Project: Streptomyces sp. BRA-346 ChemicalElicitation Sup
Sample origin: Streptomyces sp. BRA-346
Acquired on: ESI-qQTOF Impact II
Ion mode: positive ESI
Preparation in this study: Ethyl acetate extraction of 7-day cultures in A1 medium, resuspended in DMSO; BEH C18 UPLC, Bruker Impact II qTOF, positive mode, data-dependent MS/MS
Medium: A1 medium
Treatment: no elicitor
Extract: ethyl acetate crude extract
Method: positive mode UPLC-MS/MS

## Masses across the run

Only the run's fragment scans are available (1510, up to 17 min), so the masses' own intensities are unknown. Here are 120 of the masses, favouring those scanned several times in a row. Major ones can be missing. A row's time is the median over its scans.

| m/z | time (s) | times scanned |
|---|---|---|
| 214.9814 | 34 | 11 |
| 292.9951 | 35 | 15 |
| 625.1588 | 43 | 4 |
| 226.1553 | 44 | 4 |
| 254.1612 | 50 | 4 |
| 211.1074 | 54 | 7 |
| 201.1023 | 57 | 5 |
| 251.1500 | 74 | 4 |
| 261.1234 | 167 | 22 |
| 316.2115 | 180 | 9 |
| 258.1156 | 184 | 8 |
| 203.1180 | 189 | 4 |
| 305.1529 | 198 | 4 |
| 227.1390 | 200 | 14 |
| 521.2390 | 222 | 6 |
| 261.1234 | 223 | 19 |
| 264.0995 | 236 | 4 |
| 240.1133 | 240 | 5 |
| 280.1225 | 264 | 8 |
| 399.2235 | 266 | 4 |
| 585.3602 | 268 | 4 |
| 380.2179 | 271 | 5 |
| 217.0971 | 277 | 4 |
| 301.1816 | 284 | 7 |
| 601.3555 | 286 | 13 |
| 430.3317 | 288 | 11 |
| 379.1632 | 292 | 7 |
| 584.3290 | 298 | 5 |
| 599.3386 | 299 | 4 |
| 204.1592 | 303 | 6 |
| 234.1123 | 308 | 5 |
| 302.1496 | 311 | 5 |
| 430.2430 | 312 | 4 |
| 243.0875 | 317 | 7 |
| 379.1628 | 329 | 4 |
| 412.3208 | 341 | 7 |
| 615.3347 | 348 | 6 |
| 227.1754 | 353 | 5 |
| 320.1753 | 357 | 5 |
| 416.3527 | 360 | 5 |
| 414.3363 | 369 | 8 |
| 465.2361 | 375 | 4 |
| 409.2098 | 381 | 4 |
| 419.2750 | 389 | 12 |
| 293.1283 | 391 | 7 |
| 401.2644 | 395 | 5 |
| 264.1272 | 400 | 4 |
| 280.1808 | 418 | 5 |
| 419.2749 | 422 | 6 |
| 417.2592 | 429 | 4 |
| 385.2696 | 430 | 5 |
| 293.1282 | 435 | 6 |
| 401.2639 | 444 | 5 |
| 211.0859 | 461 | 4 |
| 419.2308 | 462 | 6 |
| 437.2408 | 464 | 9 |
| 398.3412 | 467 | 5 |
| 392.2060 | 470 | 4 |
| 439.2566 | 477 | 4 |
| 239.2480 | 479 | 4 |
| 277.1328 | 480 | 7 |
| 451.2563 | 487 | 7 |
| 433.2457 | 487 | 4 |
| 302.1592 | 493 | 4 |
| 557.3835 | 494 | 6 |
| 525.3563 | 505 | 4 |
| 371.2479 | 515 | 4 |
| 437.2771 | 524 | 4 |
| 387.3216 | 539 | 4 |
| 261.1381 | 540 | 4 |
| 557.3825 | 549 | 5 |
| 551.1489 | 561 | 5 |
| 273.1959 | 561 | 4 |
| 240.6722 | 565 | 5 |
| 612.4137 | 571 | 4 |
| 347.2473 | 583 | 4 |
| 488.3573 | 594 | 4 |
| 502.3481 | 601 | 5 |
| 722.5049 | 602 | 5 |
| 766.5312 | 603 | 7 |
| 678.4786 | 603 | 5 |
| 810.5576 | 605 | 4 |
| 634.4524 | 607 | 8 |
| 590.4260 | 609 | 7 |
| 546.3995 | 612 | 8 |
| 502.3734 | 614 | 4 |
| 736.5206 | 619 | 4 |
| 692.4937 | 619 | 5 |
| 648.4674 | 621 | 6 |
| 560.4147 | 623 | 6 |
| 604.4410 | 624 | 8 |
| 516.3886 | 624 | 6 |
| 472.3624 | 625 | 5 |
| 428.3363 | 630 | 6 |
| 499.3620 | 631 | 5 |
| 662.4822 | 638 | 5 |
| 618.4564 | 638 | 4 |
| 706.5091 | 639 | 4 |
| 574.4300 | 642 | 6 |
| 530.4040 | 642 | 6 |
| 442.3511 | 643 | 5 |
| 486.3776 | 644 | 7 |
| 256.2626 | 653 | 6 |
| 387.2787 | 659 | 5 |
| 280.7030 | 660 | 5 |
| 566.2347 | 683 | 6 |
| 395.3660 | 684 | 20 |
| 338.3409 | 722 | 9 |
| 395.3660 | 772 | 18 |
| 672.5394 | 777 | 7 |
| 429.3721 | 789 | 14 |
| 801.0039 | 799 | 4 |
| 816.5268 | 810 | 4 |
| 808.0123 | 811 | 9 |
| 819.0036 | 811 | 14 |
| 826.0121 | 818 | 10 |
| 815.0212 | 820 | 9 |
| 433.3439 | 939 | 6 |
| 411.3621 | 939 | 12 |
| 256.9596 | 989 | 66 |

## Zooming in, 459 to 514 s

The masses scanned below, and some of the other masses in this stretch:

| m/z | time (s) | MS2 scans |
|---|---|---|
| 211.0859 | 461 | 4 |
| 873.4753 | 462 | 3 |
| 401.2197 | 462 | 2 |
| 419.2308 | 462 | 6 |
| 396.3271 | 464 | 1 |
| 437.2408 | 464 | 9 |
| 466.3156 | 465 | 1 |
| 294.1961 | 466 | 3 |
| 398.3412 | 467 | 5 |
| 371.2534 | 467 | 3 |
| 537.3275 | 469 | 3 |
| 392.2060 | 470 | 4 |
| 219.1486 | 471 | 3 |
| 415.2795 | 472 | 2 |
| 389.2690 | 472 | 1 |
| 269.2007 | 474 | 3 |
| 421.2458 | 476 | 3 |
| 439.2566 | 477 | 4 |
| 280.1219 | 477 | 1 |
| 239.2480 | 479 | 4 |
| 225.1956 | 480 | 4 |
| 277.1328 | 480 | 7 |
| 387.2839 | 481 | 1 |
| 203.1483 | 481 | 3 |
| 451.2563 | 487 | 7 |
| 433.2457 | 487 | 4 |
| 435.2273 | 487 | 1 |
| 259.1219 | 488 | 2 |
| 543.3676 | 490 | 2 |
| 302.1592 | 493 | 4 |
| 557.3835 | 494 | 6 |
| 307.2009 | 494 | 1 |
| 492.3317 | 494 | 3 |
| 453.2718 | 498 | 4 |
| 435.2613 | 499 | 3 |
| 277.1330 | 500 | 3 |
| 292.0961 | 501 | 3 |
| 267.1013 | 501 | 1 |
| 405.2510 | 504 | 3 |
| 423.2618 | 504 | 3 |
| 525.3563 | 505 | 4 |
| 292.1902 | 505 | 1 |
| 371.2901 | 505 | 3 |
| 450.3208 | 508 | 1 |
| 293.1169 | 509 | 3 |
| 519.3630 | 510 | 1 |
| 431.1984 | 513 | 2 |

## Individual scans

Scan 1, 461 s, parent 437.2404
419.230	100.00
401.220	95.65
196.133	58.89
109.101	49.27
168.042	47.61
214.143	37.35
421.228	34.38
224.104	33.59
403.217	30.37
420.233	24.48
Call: Losses from the precursor: H2O to 419.230, 2 H2O to 401.220. Low-mass fragments fit 109.101 C8H13+. Tentative formulas, best first: C24H34N2NaO4+, score 0.12.

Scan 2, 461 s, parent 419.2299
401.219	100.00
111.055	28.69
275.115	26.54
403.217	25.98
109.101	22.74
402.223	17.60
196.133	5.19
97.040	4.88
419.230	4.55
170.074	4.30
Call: Losses from the precursor: H2O to 401.219. Low-mass fragments fit 111.055 C5H7N2O+, 109.101 C8H13+. Tentative formulas, best first: C24H32N2NaO3+, score 0.12.

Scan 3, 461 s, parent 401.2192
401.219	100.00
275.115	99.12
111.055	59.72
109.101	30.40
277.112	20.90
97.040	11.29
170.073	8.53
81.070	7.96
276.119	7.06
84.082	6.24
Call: Low-mass fragments fit 111.055 C5H7N2O+, 109.101 C8H13+, 97.040 C4H5N2O+, 81.070 C6H9+.

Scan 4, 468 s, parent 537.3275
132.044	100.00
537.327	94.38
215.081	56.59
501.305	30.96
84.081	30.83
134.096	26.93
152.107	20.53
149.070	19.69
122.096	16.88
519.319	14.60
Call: Ion C27H45N4O7+, likely [M+H]+ of C27H44N4O7; structure open. Estimated probability 0.81.
Peaks: m/z 84.081 C5H10N+ | m/z 122.096 C8H12N+ | m/z 132.044 C8H6NO+ | m/z 134.096 C9H12N+ | m/z 149.070 C8H9N2O+ | m/z 152.107 C9H14NO+ | m/z 215.081 C12H11N2O2+ | m/z 519.319 C27H43N4O6+ loss of H2O | m/z 537.327 C27H45N4O7+ precursor

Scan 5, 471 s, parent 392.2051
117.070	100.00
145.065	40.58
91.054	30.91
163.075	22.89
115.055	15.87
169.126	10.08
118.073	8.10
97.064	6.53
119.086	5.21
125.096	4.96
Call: Best ion formula, uncertain: C21H30NO6+. Estimated probability 0.86.
Peaks: m/z 91.054 C7H7+ | m/z 97.064 C6H9O+ | m/z 115.055 C9H7+ | m/z 117.070 C9H9+ | m/z 119.086 C9H11+ | m/z 125.096 C8H13O+ | m/z 145.065 C10H9O+ | m/z 163.075 C10H11O2+

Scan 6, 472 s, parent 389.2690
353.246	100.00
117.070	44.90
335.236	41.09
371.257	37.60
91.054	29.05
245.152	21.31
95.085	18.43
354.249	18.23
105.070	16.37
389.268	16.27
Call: Composition C24H37O4+; not identified further. Estimated probability 1.00. Likely class: Steroids and steroid derivatives.
Peaks: m/z 91.054 C7H7+ | m/z 95.085 C7H11+ | m/z 105.070 C8H9+ | m/z 117.070 C9H9+ | m/z 335.236 C24H31O+ loss of 3 H2O | m/z 389.268 C24H37O4+ precursor

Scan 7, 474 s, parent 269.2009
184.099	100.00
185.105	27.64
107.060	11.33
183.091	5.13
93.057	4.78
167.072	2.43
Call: C18H24N2, seen as [M+H]+; assigned to 6PPD, CC(C)CC(C)Nc1ccc(Nc2ccccc2)cc1. Estimated probability 0.96. Likely class: Organonitrogen compounds.
Peaks: m/z 107.060 C6H7N2+ | m/z 184.099 C12H12N2+•
Candidates for C18H24N2 [M+H]+, with the chance of each: 6PPD, CC(C)CC(C)Nc1ccc(Nc2ccccc2)cc1, p=0.96 | none of these, p=0.04

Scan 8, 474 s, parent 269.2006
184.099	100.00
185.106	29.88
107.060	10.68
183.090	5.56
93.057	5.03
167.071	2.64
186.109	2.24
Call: Low-mass fragments fit 107.060 C6H7N2+. Tentative formulas, best first: C18H25N2+, score 0.70. If right, neutral C18H24N2, [M+H]+.

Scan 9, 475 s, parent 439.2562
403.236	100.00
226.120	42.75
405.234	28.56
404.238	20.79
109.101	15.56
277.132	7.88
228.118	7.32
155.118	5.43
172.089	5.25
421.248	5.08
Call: Losses from the precursor: 2 H2O to 403.236. Low-mass fragments fit 155.118 C8H15N2O+, 109.101 C8H13+.

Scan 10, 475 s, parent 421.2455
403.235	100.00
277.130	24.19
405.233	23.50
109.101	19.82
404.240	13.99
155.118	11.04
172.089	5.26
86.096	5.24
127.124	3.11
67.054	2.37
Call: Losses from the precursor: H2O to 403.235. Low-mass fragments fit 155.118 C8H15N2O+, 109.101 C8H13+, 86.096 C5H12N+. Tentative formulas, best first: C24H34N2NaO3+, score 0.12.

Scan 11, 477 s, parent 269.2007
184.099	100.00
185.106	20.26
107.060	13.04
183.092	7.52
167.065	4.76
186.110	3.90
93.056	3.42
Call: C18H24N2, seen as [M+H]+; assigned to 6PPD, CC(C)CC(C)Nc1ccc(Nc2ccccc2)cc1. Estimated probability 0.95. Likely class: Organonitrogen compounds.
Peaks: m/z 107.060 C6H7N2+ | m/z 183.092 C12H11N2+ loss of C6H14 | m/z 184.099 C12H12N2+•
Candidates for C18H24N2 [M+H]+, with the chance of each: 6PPD, CC(C)CC(C)Nc1ccc(Nc2ccccc2)cc1, p=0.95 | none of these, p=0.05

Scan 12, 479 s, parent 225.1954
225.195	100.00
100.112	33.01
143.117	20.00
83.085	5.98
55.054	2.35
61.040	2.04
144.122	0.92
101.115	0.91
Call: C13H24N2O, seen as [M+H]+; assigned to Dicyclohexylurea, O=C(NC1CCCCC1)NC1CCCCC1. Estimated probability 0.98. Likely class: Organic carbonic acids and derivatives.
Peaks: m/z 55.054 C4H7+ | m/z 83.085 C6H11+ | m/z 100.112 C6H14N+ | m/z 143.117 C7H15N2O+ loss of C6H10 | m/z 225.195 C13H25N2O+ precursor
Candidates for C13H24N2O [M+H]+, with the chance of each: Dicyclohexylurea, O=C(NC1CCCCC1)NC1CCCCC1, p=0.98 | none of these, p=0.02

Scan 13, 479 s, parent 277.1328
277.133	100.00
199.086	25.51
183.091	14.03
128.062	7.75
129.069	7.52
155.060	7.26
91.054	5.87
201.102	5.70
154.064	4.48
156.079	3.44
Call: Composition C18H17N2O+; not identified further. Estimated probability 0.99.
Peaks: m/z 91.054 C7H7+ | m/z 128.062 C10H8+• | m/z 129.069 C10H9+ | m/z 154.064 C11H8N+ | m/z 155.060 C10H7N2+ | m/z 183.091 C12H11N2+ loss of C6H6O | m/z 199.086 C12H11N2O+ loss of C6H6 | m/z 201.102 C12H13N2O+ loss of C6H4 | m/z 277.133 C18H17N2O+ precursor

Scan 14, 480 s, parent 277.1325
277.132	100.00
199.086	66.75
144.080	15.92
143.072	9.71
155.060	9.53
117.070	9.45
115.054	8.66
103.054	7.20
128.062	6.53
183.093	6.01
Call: Composition C18H17N2O+; not identified further. Estimated probability 1.00. Likely class: Diazines.
Peaks: m/z 103.054 C8H7+ | m/z 115.054 C9H7+ | m/z 117.070 C9H9+ | m/z 143.072 C10H9N+• | m/z 144.080 C10H10N+ | m/z 155.060 C10H7N2+ | m/z 199.086 C12H11N2O+ loss of C6H6 | m/z 277.132 C18H17N2O+ precursor

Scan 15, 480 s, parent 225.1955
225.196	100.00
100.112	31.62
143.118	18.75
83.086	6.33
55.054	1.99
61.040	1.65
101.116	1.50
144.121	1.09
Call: C13H24N2O, seen as [M+H]+; assigned to Dicyclohexylurea, O=C(NC1CCCCC1)NC1CCCCC1. Estimated probability 0.98. Likely class: Organic carbonic acids and derivatives.
Peaks: m/z 55.054 C4H7+ | m/z 83.086 C6H11+ | m/z 100.112 C6H14N+ | m/z 143.118 C7H15N2O+ loss of C6H10 | m/z 225.196 C13H25N2O+ precursor
Candidates for C13H24N2O [M+H]+, with the chance of each: Dicyclohexylurea, O=C(NC1CCCCC1)NC1CCCCC1, p=0.98 | none of these, p=0.02

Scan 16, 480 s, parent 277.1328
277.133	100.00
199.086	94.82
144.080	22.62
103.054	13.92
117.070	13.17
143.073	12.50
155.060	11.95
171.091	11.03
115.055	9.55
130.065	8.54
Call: Composition C18H17N2O+; not identified further. Estimated probability 1.00. Likely class: Diazines.
Peaks: m/z 103.054 C8H7+ | m/z 115.055 C9H7+ | m/z 117.070 C9H9+ | m/z 130.065 C9H8N+ | m/z 143.073 C10H9N+• | m/z 144.080 C10H10N+ | m/z 155.060 C10H7N2+ | m/z 171.091 C11H11N2+ | m/z 199.086 C12H11N2O+ loss of C6H6 | m/z 277.133 C18H17N2O+ precursor

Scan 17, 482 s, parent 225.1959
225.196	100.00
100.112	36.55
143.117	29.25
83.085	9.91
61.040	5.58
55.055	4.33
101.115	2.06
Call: C13H24N2O, seen as [M+H]+; assigned to Dicyclohexylurea, O=C(NC1CCCCC1)NC1CCCCC1. Estimated probability 0.99. Likely class: Organic carbonic acids and derivatives.
Peaks: m/z 55.055 C4H7+ | m/z 83.085 C6H11+ | m/z 100.112 C6H14N+ | m/z 143.117 C7H15N2O+ loss of C6H10 | m/z 225.196 C13H25N2O+ precursor
Candidates for C13H24N2O [M+H]+, with the chance of each: Dicyclohexylurea, O=C(NC1CCCCC1)NC1CCCCC1, p=0.99 | none of these, p=0.01

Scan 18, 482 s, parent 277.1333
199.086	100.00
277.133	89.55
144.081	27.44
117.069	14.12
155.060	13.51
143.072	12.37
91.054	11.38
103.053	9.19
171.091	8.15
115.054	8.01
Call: Composition C18H17N2O+; not identified further. Estimated probability 1.00. Likely class: Diazines.
Peaks: m/z 91.054 C7H7+ | m/z 103.053 C8H7+ | m/z 115.054 C9H7+ | m/z 117.069 C9H9+ | m/z 143.072 C10H9N+• | m/z 144.081 C10H10N+ | m/z 155.060 C10H7N2+ | m/z 171.091 C11H11N2+ | m/z 199.086 C12H11N2O+ loss of C6H6 | m/z 277.133 C18H17N2O+ precursor

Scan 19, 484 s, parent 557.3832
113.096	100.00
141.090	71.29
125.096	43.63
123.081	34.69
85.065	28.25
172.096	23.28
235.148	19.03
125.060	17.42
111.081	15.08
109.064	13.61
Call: Composition C34H53O6+; not identified further. Estimated probability 0.93.
Peaks: m/z 85.065 C5H9O+ | m/z 109.064 C7H9O+ | m/z 111.081 C7H11O+ | m/z 113.096 C7H13O+ | m/z 123.081 C8H11O+ | m/z 125.060 C7H9O2+ | m/z 125.096 C8H13O+ | m/z 141.090 C8H13O2+ | m/z 235.148 C18H19+

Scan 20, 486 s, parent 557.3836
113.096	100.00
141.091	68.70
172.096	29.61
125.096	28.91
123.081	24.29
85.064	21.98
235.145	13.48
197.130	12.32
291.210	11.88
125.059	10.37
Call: Composition C34H53O6+; not identified further. Estimated probability 0.93.
Peaks: m/z 85.064 C5H9O+ | m/z 113.096 C7H13O+ | m/z 123.081 C8H11O+ | m/z 125.059 C7H9O2+ | m/z 125.096 C8H13O+ | m/z 141.091 C8H13O2+ | m/z 291.210 C22H27+

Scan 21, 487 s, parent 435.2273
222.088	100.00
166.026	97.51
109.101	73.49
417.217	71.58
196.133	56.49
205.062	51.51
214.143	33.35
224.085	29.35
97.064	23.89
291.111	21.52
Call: Losses from the precursor: H2O to 417.217. Low-mass fragments fit 109.101 C8H13+, 97.064 C6H9O+.

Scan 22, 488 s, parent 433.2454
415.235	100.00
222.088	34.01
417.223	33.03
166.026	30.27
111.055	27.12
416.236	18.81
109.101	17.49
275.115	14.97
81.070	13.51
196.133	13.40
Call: Losses from the precursor: H2O to 415.235. Low-mass fragments fit 111.055 C5H7N2O+, 109.101 C8H13+, 81.070 C6H9+.

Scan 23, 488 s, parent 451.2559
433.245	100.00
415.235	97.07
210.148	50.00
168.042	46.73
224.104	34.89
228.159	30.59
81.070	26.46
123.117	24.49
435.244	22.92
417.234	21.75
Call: Losses from the precursor: H2O to 433.245, 2 H2O to 415.235. Low-mass fragments fit 123.117 C9H15+, 81.070 C6H9+.

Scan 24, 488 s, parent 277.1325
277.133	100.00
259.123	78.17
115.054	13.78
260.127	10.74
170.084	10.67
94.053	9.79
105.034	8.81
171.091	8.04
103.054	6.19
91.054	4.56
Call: Composition C18H17N2O+; not identified further. Estimated probability 1.00.
Peaks: m/z 91.054 C7H7+ | m/z 94.053 C5H6N2+• | m/z 103.054 C8H7+ | m/z 105.034 C7H5O+ | m/z 115.054 C9H7+ | m/z 170.084 C11H10N2+• | m/z 171.091 C11H11N2+ | m/z 259.123 C18H15N2+ loss of H2O | m/z 277.133 C18H17N2O+ precursor

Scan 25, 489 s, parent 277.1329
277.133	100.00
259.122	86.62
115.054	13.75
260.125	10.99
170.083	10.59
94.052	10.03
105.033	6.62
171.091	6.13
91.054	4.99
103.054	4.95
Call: Composition C18H17N2O+; not identified further. Estimated probability 1.00.
Peaks: m/z 91.054 C7H7+ | m/z 94.052 C5H6N2+• | m/z 103.054 C8H7+ | m/z 105.033 C7H5O+ | m/z 115.054 C9H7+ | m/z 170.083 C11H10N2+• | m/z 259.122 C18H15N2+ loss of H2O | m/z 277.133 C18H17N2O+ precursor

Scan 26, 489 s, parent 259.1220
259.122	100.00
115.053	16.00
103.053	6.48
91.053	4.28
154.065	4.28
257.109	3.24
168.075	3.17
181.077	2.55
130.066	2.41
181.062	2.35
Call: Best ion formula, uncertain: C18H15N2+. This ion alone may not settle the call. Estimated probability 0.78.
Peaks: m/z 91.053 C7H7+ | m/z 115.053 C9H7+ | m/z 130.066 C9H8N+ | m/z 154.065 C11H8N+ | m/z 259.122 C18H15N2+ precursor

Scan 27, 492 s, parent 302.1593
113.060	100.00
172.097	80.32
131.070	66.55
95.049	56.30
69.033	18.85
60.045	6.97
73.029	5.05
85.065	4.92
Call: Best ion formula, uncertain: C14H24NO6+. Estimated probability 0.66.
Peaks: m/z 60.045 C2H6NO+ | m/z 69.033 C4H5O+ | m/z 73.029 C3H5O2+ | m/z 85.065 C5H9O+ | m/z 95.049 C6H7O+ | m/z 113.060 C6H9O2+ | m/z 131.070 C6H11O3+ | m/z 172.097 C8H14NO3+

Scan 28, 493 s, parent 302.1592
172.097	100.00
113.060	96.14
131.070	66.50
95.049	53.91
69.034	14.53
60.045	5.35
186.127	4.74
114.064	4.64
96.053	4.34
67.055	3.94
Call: Best ion formula, uncertain: C14H24NO6+. Estimated probability 0.66.
Peaks: m/z 60.045 C2H6NO+ | m/z 69.034 C4H5O+ | m/z 95.049 C6H7O+ | m/z 113.060 C6H9O2+ | m/z 131.070 C6H11O3+ | m/z 172.097 C8H14NO3+

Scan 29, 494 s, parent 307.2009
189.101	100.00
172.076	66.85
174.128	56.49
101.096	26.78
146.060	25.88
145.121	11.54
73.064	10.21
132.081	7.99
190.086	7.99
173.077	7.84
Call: Low-mass fragments fit 174.128 C12H16N+, 132.081 C9H10N+, 101.096 C6H13O+, 73.064 C4H9O+.

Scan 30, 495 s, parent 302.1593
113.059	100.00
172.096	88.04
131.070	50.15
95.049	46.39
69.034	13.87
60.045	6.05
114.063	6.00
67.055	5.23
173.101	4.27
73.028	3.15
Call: Best ion formula, uncertain: C14H24NO6+. Estimated probability 0.66.
Peaks: m/z 60.045 C2H6NO+ | m/z 67.055 C5H7+ | m/z 69.034 C4H5O+ | m/z 95.049 C6H7O+ | m/z 113.059 C6H9O2+ | m/z 131.070 C6H11O3+ | m/z 172.096 C8H14NO3+

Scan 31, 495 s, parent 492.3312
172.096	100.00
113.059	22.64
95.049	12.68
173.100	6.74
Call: Tentative formulas, best first: C28H46NO6+, score 0.84. Under C28H46NO6+: fragments: 172.096 C8H14NO3+, 113.059 C6H9O2+, 95.049 C6H7O+.

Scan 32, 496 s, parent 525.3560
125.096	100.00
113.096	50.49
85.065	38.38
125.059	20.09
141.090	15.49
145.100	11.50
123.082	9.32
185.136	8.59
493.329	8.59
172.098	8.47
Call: Best ion formula, uncertain: C33H49O5+. This ion alone may not settle the call. Estimated probability 0.62.
Peaks: m/z 85.065 C5H9O+ | m/z 113.096 C7H13O+ | m/z 125.059 C7H9O2+ | m/z 125.096 C8H13O+ | m/z 141.090 C8H13O2+

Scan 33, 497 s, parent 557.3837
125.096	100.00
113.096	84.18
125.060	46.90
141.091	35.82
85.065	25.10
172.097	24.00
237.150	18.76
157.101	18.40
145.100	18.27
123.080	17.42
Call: Composition C34H53O6+; not identified further. Estimated probability 0.93.
Peaks: m/z 85.065 C5H9O+ | m/z 113.096 C7H13O+ | m/z 123.080 C8H11O+ | m/z 125.060 C7H9O2+ | m/z 125.096 C8H13O+ | m/z 141.091 C8H13O2+ | m/z 145.100 C11H13+ | m/z 157.101 C12H13+

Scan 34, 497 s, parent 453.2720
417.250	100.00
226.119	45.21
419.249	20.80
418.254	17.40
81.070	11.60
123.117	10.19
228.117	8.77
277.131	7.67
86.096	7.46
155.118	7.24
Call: Low-mass fragments fit 155.118 C8H15N2O+, 123.117 C9H15+, 86.096 C5H12N+, 81.070 C6H9+.

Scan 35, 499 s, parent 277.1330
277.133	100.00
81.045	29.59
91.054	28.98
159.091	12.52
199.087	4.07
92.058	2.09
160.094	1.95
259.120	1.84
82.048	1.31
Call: Composition C18H17N2O+; not identified further. Estimated probability 0.99.
Peaks: m/z 81.045 C4H5N2+ | m/z 91.054 C7H7+ | m/z 159.091 C10H11N2+ | m/z 199.087 C12H11N2O+ loss of C6H6 | m/z 277.133 C18H17N2O+ precursor

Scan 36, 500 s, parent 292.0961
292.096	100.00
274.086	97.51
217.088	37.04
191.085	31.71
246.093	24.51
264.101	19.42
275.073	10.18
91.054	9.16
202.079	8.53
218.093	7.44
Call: Ion C18H14NO3+, likely [M+H]+ of C18H13NO3; structure open. Estimated probability 0.97.
Peaks: m/z 91.054 C7H7+ | m/z 191.085 C15H11+ | m/z 217.088 C16H11N+• | m/z 264.101 C17H14NO2+ loss of CO | m/z 274.086 C18H12NO2+ loss of H2O | m/z 292.096 C18H14NO3+ precursor

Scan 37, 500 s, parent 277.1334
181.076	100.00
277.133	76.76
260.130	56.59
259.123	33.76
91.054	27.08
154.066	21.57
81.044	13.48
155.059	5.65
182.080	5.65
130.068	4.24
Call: Composition C18H17N2O+; not identified further. Estimated probability 0.95.
Peaks: m/z 81.044 C4H5N2+ | m/z 91.054 C7H7+ | m/z 154.066 C11H8N+ | m/z 181.076 C12H9N2+ loss of C6H8O | m/z 259.123 C18H15N2+ loss of H2O | m/z 260.130 C18H16N2+• | m/z 277.133 C18H17N2O+ precursor

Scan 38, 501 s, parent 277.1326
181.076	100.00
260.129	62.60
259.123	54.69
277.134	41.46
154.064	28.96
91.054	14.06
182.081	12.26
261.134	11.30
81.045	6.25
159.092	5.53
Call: Composition C18H17N2O+; not identified further. Estimated probability 0.95.
Peaks: m/z 81.045 C4H5N2+ | m/z 91.054 C7H7+ | m/z 154.064 C11H8N+ | m/z 159.092 C10H11N2+ | m/z 181.076 C12H9N2+ loss of C6H8O | m/z 259.123 C18H15N2+ loss of H2O | m/z 277.134 C18H17N2O+ precursor

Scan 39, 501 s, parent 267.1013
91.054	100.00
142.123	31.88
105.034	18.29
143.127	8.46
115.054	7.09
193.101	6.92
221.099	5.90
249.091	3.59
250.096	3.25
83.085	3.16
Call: Best ion formula, uncertain: C17H15O3+. Estimated probability 0.66.
Peaks: m/z 91.054 C7H7+ | m/z 105.034 C7H5O+ | m/z 115.054 C9H7+ | m/z 193.101 C15H13+ loss of C2H2O3

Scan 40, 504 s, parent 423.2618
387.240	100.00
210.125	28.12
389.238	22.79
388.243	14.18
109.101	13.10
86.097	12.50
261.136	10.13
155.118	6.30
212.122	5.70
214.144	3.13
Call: Losses from the precursor: 2 H2O to 387.240. Low-mass fragments fit 155.118 C8H15N2O+, 109.101 C8H13+, 86.097 C5H12N+.

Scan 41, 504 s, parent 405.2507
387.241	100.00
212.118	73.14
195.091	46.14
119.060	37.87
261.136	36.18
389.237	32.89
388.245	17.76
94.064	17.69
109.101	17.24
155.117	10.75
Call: Losses from the precursor: H2O to 387.241. Low-mass fragments fit 119.060 C7H7N2+.

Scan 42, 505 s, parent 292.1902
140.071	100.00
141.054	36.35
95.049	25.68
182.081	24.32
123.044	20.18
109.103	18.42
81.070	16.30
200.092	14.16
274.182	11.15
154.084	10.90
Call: Best ion formula, uncertain: C17H26NO3+. Estimated probability 0.83.
Peaks: m/z 81.070 C6H9+ | m/z 95.049 C6H7O+ | m/z 123.044 C7H7O2+ | m/z 140.071 C7H10NO2+ | m/z 141.054 C7H9O3+ | m/z 182.081 C9H12NO3+
Candidates for C17H25NO3 [M+H]+, with the chance of each: CC=CC(C)=CC(C)C(=O)CCCC1CC(=O)NC(=O)C1 (in silico), p=0.12 | none of these, p=0.88

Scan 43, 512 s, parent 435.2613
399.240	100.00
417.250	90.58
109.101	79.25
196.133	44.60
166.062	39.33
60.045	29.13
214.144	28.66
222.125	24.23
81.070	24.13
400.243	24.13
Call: Losses from the precursor: H2O to 417.250, 2 H2O to 399.240. Tentative formulas, best first: C20H40N2O6P+, score 0.74. If right, neutral C20H39N2O6P, [M+H]+. Under C20H40N2O6P+: fragments: 417.250 C20H38N2O5P+, 399.240 C20H36N2O4P+, 222.125 C9H21NO3P+, 214.144 C11H20NO3+, 196.133 C11H18NO2+, 166.062 C5H13NO3P+, 109.101 C8H13+, 81.070 C6H9+, 60.045 C2H6NO+.

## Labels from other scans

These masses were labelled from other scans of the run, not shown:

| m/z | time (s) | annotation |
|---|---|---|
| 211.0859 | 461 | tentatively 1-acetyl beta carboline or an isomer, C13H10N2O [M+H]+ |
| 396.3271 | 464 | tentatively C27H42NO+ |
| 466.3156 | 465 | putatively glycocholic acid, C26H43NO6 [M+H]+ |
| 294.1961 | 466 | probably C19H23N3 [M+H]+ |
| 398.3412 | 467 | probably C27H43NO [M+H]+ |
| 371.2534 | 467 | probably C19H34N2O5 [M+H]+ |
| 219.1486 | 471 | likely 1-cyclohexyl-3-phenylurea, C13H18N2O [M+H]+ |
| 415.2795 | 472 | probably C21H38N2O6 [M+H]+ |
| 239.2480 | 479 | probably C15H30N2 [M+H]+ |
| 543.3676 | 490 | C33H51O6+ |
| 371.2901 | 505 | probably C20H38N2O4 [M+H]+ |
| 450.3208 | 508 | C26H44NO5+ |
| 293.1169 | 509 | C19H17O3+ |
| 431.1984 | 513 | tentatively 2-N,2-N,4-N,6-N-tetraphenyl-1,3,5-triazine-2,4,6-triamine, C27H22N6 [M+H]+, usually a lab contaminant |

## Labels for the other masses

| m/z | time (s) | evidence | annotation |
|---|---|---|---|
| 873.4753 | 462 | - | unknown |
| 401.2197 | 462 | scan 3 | unknown |
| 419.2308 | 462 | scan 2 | unknown |
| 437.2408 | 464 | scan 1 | unknown |
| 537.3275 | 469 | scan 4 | probably C27H44N4O7 [M+H]+ |
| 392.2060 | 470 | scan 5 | tentatively C21H30NO6+ |
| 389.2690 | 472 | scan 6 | C24H37O4+ |
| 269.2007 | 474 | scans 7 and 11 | 6PPD, C18H24N2 [M+H]+, usually a lab contaminant |
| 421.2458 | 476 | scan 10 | unknown |
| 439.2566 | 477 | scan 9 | unknown |
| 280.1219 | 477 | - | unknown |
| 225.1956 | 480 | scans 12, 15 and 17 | Dicyclohexylurea, C13H24N2O [M+H]+, usually a lab contaminant |
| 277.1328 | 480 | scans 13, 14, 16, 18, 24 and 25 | C18H17N2O+ |
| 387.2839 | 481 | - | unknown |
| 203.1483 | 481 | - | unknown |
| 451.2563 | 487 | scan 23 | unknown |
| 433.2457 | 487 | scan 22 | unknown |
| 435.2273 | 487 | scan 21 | unknown |
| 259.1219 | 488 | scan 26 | tentatively C18H15N2+ |
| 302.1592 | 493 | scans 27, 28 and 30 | tentatively C14H24NO6+ |
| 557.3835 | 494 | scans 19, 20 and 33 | C34H53O6+ |
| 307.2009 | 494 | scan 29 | unknown |
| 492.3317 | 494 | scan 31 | unknown |
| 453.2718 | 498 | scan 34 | unknown |
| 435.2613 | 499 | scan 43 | unknown |
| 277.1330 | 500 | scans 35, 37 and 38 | C18H17N2O+ |
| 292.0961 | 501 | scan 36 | probably C18H13NO3 [M+H]+ |
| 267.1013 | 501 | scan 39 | tentatively C17H15O3+ |
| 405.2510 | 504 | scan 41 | unknown |
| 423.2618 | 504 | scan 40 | unknown |
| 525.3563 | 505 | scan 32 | tentatively C33H49O5+ |
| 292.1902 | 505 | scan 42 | tentatively C17H26NO3+ |
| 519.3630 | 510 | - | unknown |